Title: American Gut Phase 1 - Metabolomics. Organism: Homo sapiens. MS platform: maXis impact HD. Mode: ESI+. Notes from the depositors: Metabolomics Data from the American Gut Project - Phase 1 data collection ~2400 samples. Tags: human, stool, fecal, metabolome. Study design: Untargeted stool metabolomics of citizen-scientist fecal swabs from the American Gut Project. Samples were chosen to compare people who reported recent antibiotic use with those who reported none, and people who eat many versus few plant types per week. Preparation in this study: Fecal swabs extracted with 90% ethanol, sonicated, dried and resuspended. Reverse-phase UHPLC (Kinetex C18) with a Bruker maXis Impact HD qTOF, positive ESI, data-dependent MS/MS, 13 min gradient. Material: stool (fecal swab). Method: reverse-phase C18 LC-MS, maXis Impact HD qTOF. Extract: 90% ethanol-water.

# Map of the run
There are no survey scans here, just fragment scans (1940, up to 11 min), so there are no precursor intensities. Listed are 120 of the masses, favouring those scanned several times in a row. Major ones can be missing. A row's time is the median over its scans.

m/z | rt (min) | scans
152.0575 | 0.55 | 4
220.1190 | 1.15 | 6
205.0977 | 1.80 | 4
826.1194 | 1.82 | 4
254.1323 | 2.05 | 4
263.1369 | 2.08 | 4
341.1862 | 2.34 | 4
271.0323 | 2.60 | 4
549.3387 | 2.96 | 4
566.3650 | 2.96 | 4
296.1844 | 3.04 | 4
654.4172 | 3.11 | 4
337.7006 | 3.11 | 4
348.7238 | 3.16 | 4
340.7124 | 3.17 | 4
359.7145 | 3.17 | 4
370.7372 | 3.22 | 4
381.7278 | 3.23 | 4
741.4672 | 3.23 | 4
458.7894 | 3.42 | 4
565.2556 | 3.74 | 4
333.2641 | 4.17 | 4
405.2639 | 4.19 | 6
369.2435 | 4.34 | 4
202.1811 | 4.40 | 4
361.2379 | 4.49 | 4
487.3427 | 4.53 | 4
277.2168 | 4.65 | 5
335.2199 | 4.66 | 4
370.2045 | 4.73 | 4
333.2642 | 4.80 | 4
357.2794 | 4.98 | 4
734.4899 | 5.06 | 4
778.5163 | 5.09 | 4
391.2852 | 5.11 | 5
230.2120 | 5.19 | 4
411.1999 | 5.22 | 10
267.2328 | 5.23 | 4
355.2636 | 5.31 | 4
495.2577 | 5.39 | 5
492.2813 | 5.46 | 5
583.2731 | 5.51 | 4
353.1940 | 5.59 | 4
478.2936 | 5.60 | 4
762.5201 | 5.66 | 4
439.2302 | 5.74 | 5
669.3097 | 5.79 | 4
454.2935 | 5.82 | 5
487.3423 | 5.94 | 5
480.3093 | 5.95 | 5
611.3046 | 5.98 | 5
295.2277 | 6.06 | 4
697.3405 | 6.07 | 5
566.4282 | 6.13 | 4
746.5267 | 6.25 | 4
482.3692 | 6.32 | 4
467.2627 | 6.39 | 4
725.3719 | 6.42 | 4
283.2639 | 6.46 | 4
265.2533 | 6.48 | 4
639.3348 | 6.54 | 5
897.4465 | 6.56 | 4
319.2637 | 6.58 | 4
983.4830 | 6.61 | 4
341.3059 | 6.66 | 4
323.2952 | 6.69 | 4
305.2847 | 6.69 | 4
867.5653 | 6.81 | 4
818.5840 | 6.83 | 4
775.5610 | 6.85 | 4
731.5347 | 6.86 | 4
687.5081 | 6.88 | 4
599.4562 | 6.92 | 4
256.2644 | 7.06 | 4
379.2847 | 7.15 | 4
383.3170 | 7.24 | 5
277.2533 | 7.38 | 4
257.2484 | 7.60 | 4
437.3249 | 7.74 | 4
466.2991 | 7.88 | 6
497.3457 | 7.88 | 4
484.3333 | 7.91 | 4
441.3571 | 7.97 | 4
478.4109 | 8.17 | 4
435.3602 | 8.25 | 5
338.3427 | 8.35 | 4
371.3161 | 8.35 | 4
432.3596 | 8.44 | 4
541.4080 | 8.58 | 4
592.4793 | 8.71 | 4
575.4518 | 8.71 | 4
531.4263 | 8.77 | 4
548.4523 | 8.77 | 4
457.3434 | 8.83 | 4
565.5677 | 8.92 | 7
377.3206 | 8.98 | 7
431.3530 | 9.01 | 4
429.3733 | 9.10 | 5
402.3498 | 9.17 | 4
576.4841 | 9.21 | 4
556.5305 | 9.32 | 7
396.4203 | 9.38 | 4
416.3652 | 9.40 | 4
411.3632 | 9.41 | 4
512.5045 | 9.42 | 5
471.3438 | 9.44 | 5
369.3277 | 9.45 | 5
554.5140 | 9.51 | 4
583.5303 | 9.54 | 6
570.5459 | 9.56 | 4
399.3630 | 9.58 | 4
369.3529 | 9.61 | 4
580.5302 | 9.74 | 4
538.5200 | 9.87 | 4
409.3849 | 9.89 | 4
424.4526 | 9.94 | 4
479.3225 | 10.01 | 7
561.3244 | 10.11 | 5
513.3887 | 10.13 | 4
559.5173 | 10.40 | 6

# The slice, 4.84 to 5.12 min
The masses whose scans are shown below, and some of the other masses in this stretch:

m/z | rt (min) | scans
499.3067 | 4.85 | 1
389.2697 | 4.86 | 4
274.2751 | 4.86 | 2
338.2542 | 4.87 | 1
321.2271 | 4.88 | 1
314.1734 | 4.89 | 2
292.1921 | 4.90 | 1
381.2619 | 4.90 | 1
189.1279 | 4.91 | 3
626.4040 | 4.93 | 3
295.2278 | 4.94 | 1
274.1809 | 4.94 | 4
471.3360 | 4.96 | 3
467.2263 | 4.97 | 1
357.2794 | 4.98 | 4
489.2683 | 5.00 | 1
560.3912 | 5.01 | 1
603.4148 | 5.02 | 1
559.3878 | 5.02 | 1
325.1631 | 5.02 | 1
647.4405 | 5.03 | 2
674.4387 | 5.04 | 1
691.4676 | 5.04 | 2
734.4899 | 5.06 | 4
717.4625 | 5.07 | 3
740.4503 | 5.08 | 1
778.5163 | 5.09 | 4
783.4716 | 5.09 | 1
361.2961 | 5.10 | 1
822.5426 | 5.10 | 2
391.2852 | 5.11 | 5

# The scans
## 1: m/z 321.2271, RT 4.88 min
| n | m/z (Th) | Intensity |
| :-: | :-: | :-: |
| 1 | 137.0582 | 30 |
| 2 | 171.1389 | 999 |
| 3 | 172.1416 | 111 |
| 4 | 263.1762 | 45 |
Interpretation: Likely 2-[2-[2-(2-hydroxyethoxy)ethoxy]ethoxy]ethyl octanoate, CCCCCCCC(=O)OCCOCCOCCOCCO (C16H32O6, [M+H]+). Confidence 0.74. Class: Fatty Acyls. A better scan would help confirm this.
Peak assignments: 171.1389 C10H19O2+ (*CCOC(=O)CCCCCCC)
Candidates for C16H32O6 [M+H]+, with the chance of each: 2-[2-[2-(2-hydroxyethoxy)ethoxy]ethoxy]ethyl octanoate, CCCCCCCC(=O)OCCOCCOCCOCCO: 0.74; other: 0.26

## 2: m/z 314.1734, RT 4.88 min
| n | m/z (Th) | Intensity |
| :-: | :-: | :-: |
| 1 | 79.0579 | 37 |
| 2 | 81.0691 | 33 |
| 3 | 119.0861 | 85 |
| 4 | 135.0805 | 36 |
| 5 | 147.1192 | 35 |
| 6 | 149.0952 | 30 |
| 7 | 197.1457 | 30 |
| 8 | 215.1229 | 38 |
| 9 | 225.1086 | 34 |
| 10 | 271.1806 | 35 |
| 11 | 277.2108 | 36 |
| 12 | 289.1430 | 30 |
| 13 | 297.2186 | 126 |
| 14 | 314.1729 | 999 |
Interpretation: Tentative composition C17H25NNaO3+. Another ion of the same compound would help confirm this.

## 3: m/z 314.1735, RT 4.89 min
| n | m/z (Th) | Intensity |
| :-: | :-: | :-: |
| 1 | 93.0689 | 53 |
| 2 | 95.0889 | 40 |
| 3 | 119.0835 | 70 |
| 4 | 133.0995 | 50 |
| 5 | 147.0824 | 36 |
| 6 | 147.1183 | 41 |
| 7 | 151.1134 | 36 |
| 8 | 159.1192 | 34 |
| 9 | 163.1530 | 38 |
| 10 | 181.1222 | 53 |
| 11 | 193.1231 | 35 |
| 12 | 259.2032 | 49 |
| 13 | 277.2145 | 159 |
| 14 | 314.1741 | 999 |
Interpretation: Tentative composition C17H25NNaO3+. Another ion of the same compound would help confirm this.

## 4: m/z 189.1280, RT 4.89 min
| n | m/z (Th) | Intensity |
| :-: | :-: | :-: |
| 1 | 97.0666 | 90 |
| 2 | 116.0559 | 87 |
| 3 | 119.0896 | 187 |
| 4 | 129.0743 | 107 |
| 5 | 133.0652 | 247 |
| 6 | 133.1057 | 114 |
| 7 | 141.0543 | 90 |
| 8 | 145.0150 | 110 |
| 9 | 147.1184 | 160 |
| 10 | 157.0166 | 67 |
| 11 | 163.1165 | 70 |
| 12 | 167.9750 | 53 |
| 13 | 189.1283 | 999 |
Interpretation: Ion C13H17O+, likely [M+H]+ of C13H16O; structure open.

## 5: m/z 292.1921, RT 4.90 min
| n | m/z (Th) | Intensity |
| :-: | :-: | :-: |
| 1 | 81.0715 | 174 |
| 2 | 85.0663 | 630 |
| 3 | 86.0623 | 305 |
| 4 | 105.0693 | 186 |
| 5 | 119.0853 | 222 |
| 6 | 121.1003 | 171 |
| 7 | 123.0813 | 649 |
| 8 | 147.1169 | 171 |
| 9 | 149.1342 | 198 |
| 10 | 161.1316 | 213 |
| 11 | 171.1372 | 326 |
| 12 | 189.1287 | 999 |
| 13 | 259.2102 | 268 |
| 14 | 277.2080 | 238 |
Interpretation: Tentative composition C17H26NO3+.

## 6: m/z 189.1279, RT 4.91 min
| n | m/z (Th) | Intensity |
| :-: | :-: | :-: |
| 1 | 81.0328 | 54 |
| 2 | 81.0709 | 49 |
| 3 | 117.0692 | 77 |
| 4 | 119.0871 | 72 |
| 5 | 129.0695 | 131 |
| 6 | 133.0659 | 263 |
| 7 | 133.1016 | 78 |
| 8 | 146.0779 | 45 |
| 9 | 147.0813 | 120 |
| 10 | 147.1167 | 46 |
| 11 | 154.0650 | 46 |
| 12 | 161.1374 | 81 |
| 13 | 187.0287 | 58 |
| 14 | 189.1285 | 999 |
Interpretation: Ion C13H17O+, likely [M+H]+ of C13H16O; structure open. Confidence 0.75.
Peak assignments: 81.0328 C5H5O+; 81.0709 C6H9+; 129.0695 C10H9+ loss of C3H8O; 133.0659 C9H9O+ loss of C4H8; 133.1016 C10H13+ loss of C3H4O; 147.0813 C10H11O+ loss of C3H6; 147.1167 C11H15+ loss of C2H2O; 189.1285 precursor
Candidates for C13H16O [M+H]+, with the chance of each: trideca-4,8,10-trien-6-yn-3-one, CCC=CC=CC#CC=CC(=O)CC: 0.34; 9-methylidenetricyclo[6.2.2.01,6]dodec-5-en-4-one, C=C1CC23CCC(=O)C=C2CC1CC3: 0.06; 1-butylbicyclo[3.2.2]nona-3,6,8-trien-2-one, CCCCC12C=CC(C=CC1=O)C=C2: 0.05; other: 0.55

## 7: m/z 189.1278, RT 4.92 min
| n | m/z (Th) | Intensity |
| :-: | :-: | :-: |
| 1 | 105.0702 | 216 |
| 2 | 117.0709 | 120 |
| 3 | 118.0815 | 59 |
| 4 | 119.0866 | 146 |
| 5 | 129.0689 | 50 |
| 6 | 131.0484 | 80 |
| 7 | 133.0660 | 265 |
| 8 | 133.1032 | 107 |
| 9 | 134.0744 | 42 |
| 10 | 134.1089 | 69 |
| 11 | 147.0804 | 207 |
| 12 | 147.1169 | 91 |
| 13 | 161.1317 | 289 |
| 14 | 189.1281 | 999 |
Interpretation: Composition C13H17O+; not identified further. Confidence 0.98.
Peak assignments: 105.0702 C8H9+ loss of C5H8O; 117.0709 C9H9+ loss of C4H8O; 119.0866 C9H11+ loss of C4H6O; 133.0660 C9H9O+ loss of C4H8; 134.1089 C10H14+•; 147.0804 C10H11O+ loss of C3H6; 147.1169 C11H15+ loss of C2H2O; 189.1281 precursor

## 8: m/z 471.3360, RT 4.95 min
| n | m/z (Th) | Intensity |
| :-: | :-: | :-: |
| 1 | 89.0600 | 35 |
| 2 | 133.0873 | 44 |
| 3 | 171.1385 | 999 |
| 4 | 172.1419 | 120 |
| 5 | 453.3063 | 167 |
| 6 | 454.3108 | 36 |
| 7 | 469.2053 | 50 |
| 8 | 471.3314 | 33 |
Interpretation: Fragments with one fitting formula: 171.1385 C10H19O2+. Formula candidates: C27H43N4O3+, score 0.14. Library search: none.

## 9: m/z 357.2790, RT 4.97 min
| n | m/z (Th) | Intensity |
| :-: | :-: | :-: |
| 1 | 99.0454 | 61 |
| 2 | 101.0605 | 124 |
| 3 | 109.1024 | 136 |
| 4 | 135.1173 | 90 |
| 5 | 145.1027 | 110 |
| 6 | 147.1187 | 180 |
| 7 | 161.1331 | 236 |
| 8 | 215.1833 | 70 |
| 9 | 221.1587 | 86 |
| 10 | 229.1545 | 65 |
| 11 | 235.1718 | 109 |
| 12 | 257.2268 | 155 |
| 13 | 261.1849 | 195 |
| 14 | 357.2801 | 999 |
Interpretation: Composition C24H37O2+; not identified further.

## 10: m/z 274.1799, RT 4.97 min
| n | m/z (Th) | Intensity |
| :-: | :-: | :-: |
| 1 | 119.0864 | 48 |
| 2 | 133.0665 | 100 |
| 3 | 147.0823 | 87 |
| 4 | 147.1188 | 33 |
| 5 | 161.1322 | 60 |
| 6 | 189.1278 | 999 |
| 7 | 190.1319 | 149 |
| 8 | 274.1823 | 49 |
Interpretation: Composition C17H24NO2+; not identified further. A better scan would help confirm this. Confidence 0.93.
Peak assignments: 119.0864 C9H11+; 161.1322 C12H17+; 189.1278 C13H17O+ loss of C4H7NO; 274.1823 precursor

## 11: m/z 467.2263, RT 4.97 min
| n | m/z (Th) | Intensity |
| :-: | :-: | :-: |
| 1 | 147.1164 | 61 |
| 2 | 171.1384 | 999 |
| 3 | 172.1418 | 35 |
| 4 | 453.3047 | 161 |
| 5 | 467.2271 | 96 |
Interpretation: Tentative composition C22H36NaO9+. A better scan would help confirm this. Confidence 0.79.
Peak assignments: 171.1384 C10H19O2+; 467.2271 precursor

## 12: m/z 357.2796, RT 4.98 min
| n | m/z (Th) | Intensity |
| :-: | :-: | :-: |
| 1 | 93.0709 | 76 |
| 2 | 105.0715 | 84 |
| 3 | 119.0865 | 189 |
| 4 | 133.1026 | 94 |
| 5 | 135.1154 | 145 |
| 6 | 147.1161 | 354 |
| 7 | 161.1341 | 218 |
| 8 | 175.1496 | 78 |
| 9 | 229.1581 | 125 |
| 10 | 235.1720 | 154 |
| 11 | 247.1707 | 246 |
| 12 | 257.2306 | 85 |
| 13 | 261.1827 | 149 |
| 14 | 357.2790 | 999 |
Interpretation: Composition C24H37O2+; not identified further.

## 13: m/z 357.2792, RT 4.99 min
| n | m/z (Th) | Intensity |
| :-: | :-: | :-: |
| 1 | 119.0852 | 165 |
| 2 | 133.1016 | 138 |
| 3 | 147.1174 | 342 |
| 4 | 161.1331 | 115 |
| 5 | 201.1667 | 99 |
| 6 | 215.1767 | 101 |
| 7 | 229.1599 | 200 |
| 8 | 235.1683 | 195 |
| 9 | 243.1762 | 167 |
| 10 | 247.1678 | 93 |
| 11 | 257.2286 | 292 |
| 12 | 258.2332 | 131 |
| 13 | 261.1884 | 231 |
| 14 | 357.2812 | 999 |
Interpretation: Composition C24H37O2+; not identified further.

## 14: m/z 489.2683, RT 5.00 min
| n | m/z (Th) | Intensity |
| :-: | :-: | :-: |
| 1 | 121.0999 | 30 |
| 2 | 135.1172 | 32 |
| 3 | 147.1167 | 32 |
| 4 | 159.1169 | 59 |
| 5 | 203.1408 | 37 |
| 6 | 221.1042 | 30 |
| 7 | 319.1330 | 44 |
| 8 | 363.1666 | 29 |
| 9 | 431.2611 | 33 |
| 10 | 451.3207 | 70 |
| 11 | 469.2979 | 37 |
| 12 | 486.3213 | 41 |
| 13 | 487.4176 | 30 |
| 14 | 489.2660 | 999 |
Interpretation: Tentative composition C22H42NaO10+. A better scan would help confirm this.

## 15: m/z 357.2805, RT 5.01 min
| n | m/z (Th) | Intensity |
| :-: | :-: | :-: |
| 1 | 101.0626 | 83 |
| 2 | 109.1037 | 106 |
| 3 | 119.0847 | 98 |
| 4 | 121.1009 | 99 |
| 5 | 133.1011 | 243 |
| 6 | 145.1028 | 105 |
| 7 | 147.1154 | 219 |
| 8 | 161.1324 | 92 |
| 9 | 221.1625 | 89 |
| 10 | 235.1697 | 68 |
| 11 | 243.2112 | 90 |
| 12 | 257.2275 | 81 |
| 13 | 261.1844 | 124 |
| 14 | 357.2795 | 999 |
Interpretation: Tentative composition C24H37O2+.

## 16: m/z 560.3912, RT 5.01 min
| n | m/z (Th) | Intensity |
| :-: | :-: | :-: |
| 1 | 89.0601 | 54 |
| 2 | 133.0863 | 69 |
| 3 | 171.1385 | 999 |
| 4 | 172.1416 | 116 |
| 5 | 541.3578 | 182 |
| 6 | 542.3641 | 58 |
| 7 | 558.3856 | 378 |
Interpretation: Fragments with one fitting formula: 133.0863 C6H13O3+, 89.0601 C4H9O2+. No formula scored well. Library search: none.

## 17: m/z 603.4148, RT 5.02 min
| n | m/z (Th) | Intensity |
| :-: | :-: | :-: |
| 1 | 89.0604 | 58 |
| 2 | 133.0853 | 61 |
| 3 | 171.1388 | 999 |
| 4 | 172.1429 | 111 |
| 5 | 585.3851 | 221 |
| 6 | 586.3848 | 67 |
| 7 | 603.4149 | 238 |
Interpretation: Fragments with one fitting formula: 171.1388 C10H19O2+, 89.0604 C4H9O2+. No formula scored well. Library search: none.

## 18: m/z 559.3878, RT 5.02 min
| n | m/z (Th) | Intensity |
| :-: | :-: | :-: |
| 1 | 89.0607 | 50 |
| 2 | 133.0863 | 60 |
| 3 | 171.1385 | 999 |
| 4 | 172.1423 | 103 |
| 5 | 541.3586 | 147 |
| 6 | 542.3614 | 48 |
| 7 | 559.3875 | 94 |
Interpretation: Fragments with one fitting formula: 133.0863 C6H13O3+. Formula candidates: C36H51N2O3+, score 0.21; C31H51N4O5+, score 0.20. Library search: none.

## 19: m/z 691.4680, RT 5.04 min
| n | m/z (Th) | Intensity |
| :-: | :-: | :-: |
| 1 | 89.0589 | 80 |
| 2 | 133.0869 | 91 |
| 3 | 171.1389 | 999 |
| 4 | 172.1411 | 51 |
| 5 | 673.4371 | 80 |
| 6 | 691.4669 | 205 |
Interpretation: [M+NH4]+ of C32H64O14; best candidate, uncertain: CCCCCCCC(=O)OCCOCCOCCOCCOCCOCCOCCOCCOCCOCCOCCOCCO. Confidence 0.68. Class: Fatty Acyls. The selected precursor is its M+1 isotope peak.

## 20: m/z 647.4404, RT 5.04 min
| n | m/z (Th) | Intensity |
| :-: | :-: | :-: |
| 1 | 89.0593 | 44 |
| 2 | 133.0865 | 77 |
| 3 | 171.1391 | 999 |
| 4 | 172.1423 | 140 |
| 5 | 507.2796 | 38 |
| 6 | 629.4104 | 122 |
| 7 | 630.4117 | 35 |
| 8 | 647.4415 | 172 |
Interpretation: Fragments with one fitting formula: 171.1391 C10H19O2+, 133.0865 C6H13O3+. Formula candidates: C35H59N4O7+, score 0.15. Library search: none.

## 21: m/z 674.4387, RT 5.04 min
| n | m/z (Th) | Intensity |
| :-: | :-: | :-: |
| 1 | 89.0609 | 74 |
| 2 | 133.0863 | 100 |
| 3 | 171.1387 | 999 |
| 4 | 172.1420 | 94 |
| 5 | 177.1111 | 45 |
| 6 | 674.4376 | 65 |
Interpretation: Fragments with one fitting formula: 171.1387 C10H19O2+, 133.0863 C6H13O3+. Formula candidates: C37H60N3O8+, score 0.14. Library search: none.

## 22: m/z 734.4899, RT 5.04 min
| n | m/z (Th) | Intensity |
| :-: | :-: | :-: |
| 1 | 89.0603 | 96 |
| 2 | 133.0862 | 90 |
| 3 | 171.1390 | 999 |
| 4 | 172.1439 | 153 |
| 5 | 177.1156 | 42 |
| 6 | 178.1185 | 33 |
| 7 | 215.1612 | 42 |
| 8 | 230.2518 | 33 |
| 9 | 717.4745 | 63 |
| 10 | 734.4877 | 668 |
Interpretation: Fragments with one fitting formula: 171.1390 C10H19O2+, 89.0603 C4H9O2+. No formula scored well. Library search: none.

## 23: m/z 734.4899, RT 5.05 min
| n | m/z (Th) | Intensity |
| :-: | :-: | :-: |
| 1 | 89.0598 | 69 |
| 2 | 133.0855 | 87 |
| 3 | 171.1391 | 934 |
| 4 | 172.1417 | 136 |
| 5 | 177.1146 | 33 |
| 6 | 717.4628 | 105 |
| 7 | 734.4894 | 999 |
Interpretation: Likely CCCCCCCC(=O)OCCOCCOCCOCCOCCOCCOCCOCCOCCOCCOCCOCCOCCO (C34H68O15, [M+NH4]+). Confidence 0.72. Class: Fatty Acyls.
Peak assignments: 89.0598 C4H9O2+ (*CCOCCO); 133.0855 C6H13O3+ (*CCOCCOCCO); 171.1391 C10H19O2+ (*CCOC(=O)CCCCCCC); 717.4628 C34H69O15+ loss of NH3; 734.4894 precursor
Candidates for C34H68O15 [M+NH4]+, with the chance of each: CCCCCCCC(=O)OCCOCCOCCOCCOCCOCCOCCOCCOCCOCCOCCOCCOCCO: 0.72; CCCCC(CC)C(=O)OCCOCCOCCOCCOCCOCCOCCOCCOCCOCCOCCOCCOCCO: 0.04; other: 0.24

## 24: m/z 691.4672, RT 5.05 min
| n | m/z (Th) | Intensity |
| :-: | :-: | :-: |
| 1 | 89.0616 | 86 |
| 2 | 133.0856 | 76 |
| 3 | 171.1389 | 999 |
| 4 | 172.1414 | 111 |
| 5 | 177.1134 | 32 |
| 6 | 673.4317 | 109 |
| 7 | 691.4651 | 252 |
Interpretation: [M+NH4]+ of C32H64O14; best candidate, uncertain: CCCCCCCC(=O)OCCOCCOCCOCCOCCOCCOCCOCCOCCOCCOCCOCCO. The selected precursor is its M+1 isotope peak. Confidence 0.57.

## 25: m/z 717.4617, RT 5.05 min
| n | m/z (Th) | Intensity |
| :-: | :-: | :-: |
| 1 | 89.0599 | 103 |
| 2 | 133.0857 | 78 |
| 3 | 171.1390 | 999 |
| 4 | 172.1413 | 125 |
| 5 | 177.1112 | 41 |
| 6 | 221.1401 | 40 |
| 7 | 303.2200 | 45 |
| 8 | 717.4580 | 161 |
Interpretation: Comes out with scan 23, and together they fit one molecule, C34H68O15, as [M+NH4]+ there and [M+H]+ here. Likely CCCCCCCC(=O)OCCOCCOCCOCCOCCOCCOCCOCCOCCOCCOCCOCCOCCO (C34H68O15, [M+H]+). Confidence 0.73. Class: Fatty Acyls.
Peak assignments: 89.0599 C4H9O2+ (*CCOCCO); 133.0857 C6H13O3+ (*CCOCCOCCO); 171.1390 C10H19O2+ (*CCOC(=O)CCCCCCC); 221.1401 C10H21O5+ (*CCOCCOCCOCCOCCO); 717.4580 precursor
Candidates for C34H68O15 [M+H]+, with the chance of each: CCCCCCCC(=O)OCCOCCOCCOCCOCCOCCOCCOCCOCCOCCOCCOCCOCCO: 0.73; other: 0.27

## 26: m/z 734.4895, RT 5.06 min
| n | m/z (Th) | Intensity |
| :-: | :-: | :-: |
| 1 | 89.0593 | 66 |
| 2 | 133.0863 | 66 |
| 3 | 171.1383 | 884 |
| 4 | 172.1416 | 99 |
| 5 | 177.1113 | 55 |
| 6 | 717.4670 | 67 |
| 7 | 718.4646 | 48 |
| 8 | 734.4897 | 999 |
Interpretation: Likely CCCCCCCC(=O)OCCOCCOCCOCCOCCOCCOCCOCCOCCOCCOCCOCCOCCO (C34H68O15, [M+NH4]+). Confidence 0.73. Class: Fatty Acyls.
Peak assignments: 89.0593 C4H9O2+ (*CCOCCO); 133.0863 C6H13O3+ (*CCOCCOCCO); 171.1383 C10H19O2+ (*CCOC(=O)CCCCCCC); 717.4670 C34H69O15+ loss of NH3; 734.4897 precursor
Candidates for C34H68O15 [M+NH4]+, with the chance of each: CCCCCCCC(=O)OCCOCCOCCOCCOCCOCCOCCOCCOCCOCCOCCOCCOCCO: 0.73; CCCCC(CC)C(=O)OCCOCCOCCOCCOCCOCCOCCOCCOCCOCCOCCOCCOCCO: 0.04; other: 0.23

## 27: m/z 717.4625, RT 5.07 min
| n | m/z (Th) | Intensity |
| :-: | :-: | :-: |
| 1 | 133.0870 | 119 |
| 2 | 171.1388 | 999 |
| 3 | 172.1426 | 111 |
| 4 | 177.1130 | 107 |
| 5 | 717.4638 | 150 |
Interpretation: Comes out with scan 23, and together they fit one molecule, C34H68O15, as [M+NH4]+ there and [M+H]+ here. So this ion is probably C34H69O15+.
Peak assignments: 133.0870 C6H13O3+; 171.1388 C10H19O2+; 177.1130 C8H17O4+; 717.4638 precursor
Candidates for C34H68O15 [M+H]+, with the chance of each: CCCCC(CC)C(=O)OCCOCCOCCOCCOCCOCCOCCOCCOCCOCCOCCOCCOCCO: 0.10; CCCCCCCC(=O)OCCOCCOCCOCCOCCOCCOCCOCCOCCOCCOCCOCCOCCO: 0.09; other: 0.81

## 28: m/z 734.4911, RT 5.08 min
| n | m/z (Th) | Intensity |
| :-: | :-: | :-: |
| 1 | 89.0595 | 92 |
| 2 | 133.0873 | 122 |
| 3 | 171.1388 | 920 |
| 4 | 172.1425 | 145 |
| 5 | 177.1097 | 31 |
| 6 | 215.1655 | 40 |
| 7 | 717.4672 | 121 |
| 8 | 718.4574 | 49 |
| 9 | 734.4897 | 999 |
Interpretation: Likely CCCCCCCC(=O)OCCOCCOCCOCCOCCOCCOCCOCCOCCOCCOCCOCCOCCO (C34H68O15, [M+NH4]+). Confidence 0.73. Class: Fatty Acyls.
Peak assignments: 89.0595 C4H9O2+ (*CCOCCO); 133.0873 C6H13O3+ (*CCOCCOCCO); 171.1388 C10H19O2+ (*CCOC(=O)CCCCCCC); 215.1655 C12H23O3+ (*CCOCCOC(=O)CCCCCCC); 717.4672 C34H69O15+ loss of NH3; 734.4897 precursor
Candidates for C34H68O15 [M+NH4]+, with the chance of each: CCCCCCCC(=O)OCCOCCOCCOCCOCCOCCOCCOCCOCCOCCOCCOCCOCCO: 0.73; CCCCC(CC)C(=O)OCCOCCOCCOCCOCCOCCOCCOCCOCCOCCOCCOCCOCCO: 0.04; other: 0.23

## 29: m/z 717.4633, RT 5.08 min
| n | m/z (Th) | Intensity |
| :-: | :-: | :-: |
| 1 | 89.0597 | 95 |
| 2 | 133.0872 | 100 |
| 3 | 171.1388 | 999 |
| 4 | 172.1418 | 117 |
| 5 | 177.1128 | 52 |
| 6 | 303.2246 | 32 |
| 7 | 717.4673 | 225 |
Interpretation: Comes out with scan 23, and together they fit one molecule, C34H68O15, as [M+NH4]+ there and [M+H]+ here. So this ion is probably C34H69O15+.
Peak assignments: 89.0597 C4H9O2+; 133.0872 C6H13O3+; 171.1388 C10H19O2+; 177.1128 C8H17O4+; 717.4673 precursor
Candidates for C34H68O15 [M+H]+, with the chance of each: CCCCC(CC)C(=O)OCCOCCOCCOCCOCCOCCOCCOCCOCCOCCOCCOCCOCCO: 0.10; CCCCCCCC(=O)OCCOCCOCCOCCOCCOCCOCCOCCOCCOCCOCCOCCOCCO: 0.09; other: 0.81

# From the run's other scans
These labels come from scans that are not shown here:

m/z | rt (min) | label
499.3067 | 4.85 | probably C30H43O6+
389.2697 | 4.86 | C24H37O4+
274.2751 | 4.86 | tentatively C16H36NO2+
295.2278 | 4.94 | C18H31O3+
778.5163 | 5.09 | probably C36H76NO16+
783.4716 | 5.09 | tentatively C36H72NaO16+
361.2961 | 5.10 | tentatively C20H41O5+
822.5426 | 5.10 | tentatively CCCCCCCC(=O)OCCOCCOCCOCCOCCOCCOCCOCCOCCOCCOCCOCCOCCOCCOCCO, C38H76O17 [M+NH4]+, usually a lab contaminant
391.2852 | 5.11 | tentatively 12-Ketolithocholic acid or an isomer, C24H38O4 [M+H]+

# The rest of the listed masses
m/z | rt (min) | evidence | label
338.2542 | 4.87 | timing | probably [M+NH4]+ of the molecule that gives 321.2271 (C16H32O6), usually a lab contaminant
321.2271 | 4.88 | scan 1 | likely 2-[2-[2-(2-hydroxyethoxy)ethoxy]ethoxy]ethyl octanoate, C16H32O6 [M+H]+, usually a lab contaminant
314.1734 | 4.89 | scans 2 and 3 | tentatively C17H25NNaO3+
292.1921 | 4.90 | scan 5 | tentatively C17H26NO3+
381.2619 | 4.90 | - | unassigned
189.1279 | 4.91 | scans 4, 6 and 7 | probably C13H16O [M+H]+
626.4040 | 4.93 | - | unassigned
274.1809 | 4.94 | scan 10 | probably C17H24NO2+
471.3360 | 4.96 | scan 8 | unassigned
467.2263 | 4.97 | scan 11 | tentatively C22H36NaO9+
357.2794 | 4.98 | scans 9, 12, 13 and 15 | probably C24H37O2+
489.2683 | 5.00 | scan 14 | tentatively C22H42NaO10+
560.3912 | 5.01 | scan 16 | unassigned
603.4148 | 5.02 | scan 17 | unassigned
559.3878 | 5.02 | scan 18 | unassigned
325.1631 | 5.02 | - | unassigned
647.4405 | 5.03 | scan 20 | unassigned
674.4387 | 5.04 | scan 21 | unassigned
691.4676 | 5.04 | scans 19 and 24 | perhaps an isotope peak of C32H68NO14+
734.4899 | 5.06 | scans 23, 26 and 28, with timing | probably [M+NH4]+ of the molecule that gives 717.4625 (C34H68O15), usually a lab contaminant
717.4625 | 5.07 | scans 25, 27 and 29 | likely CCCCCCCC(=O)OCCOCCOCCOCCOCCOCCOCCOCCOCCOCCOCCOCCOCCO, C34H68O15 [M+H]+, usually a lab contaminant
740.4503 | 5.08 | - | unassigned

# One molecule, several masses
- At 4.88 min, 2 masses probably come from one molecule, likely 2-[2-[2-(2-hydroxyethoxy)ethoxy]ethoxy]ethyl octanoate (C16H32O6), usually a lab contaminant: 321.2271 [M+H]+ and 338.2542 [M+NH4]+.
- At 5.07 min, 2 masses probably come from one molecule, likely CCCCCCCC(=O)OCCOCCOCCOCCOCCOCCOCCOCCOCCOCCOCCOCCOCCO (C34H68O15), usually a lab contaminant: 717.4625 [M+H]+ and 734.4899 [M+NH4]+.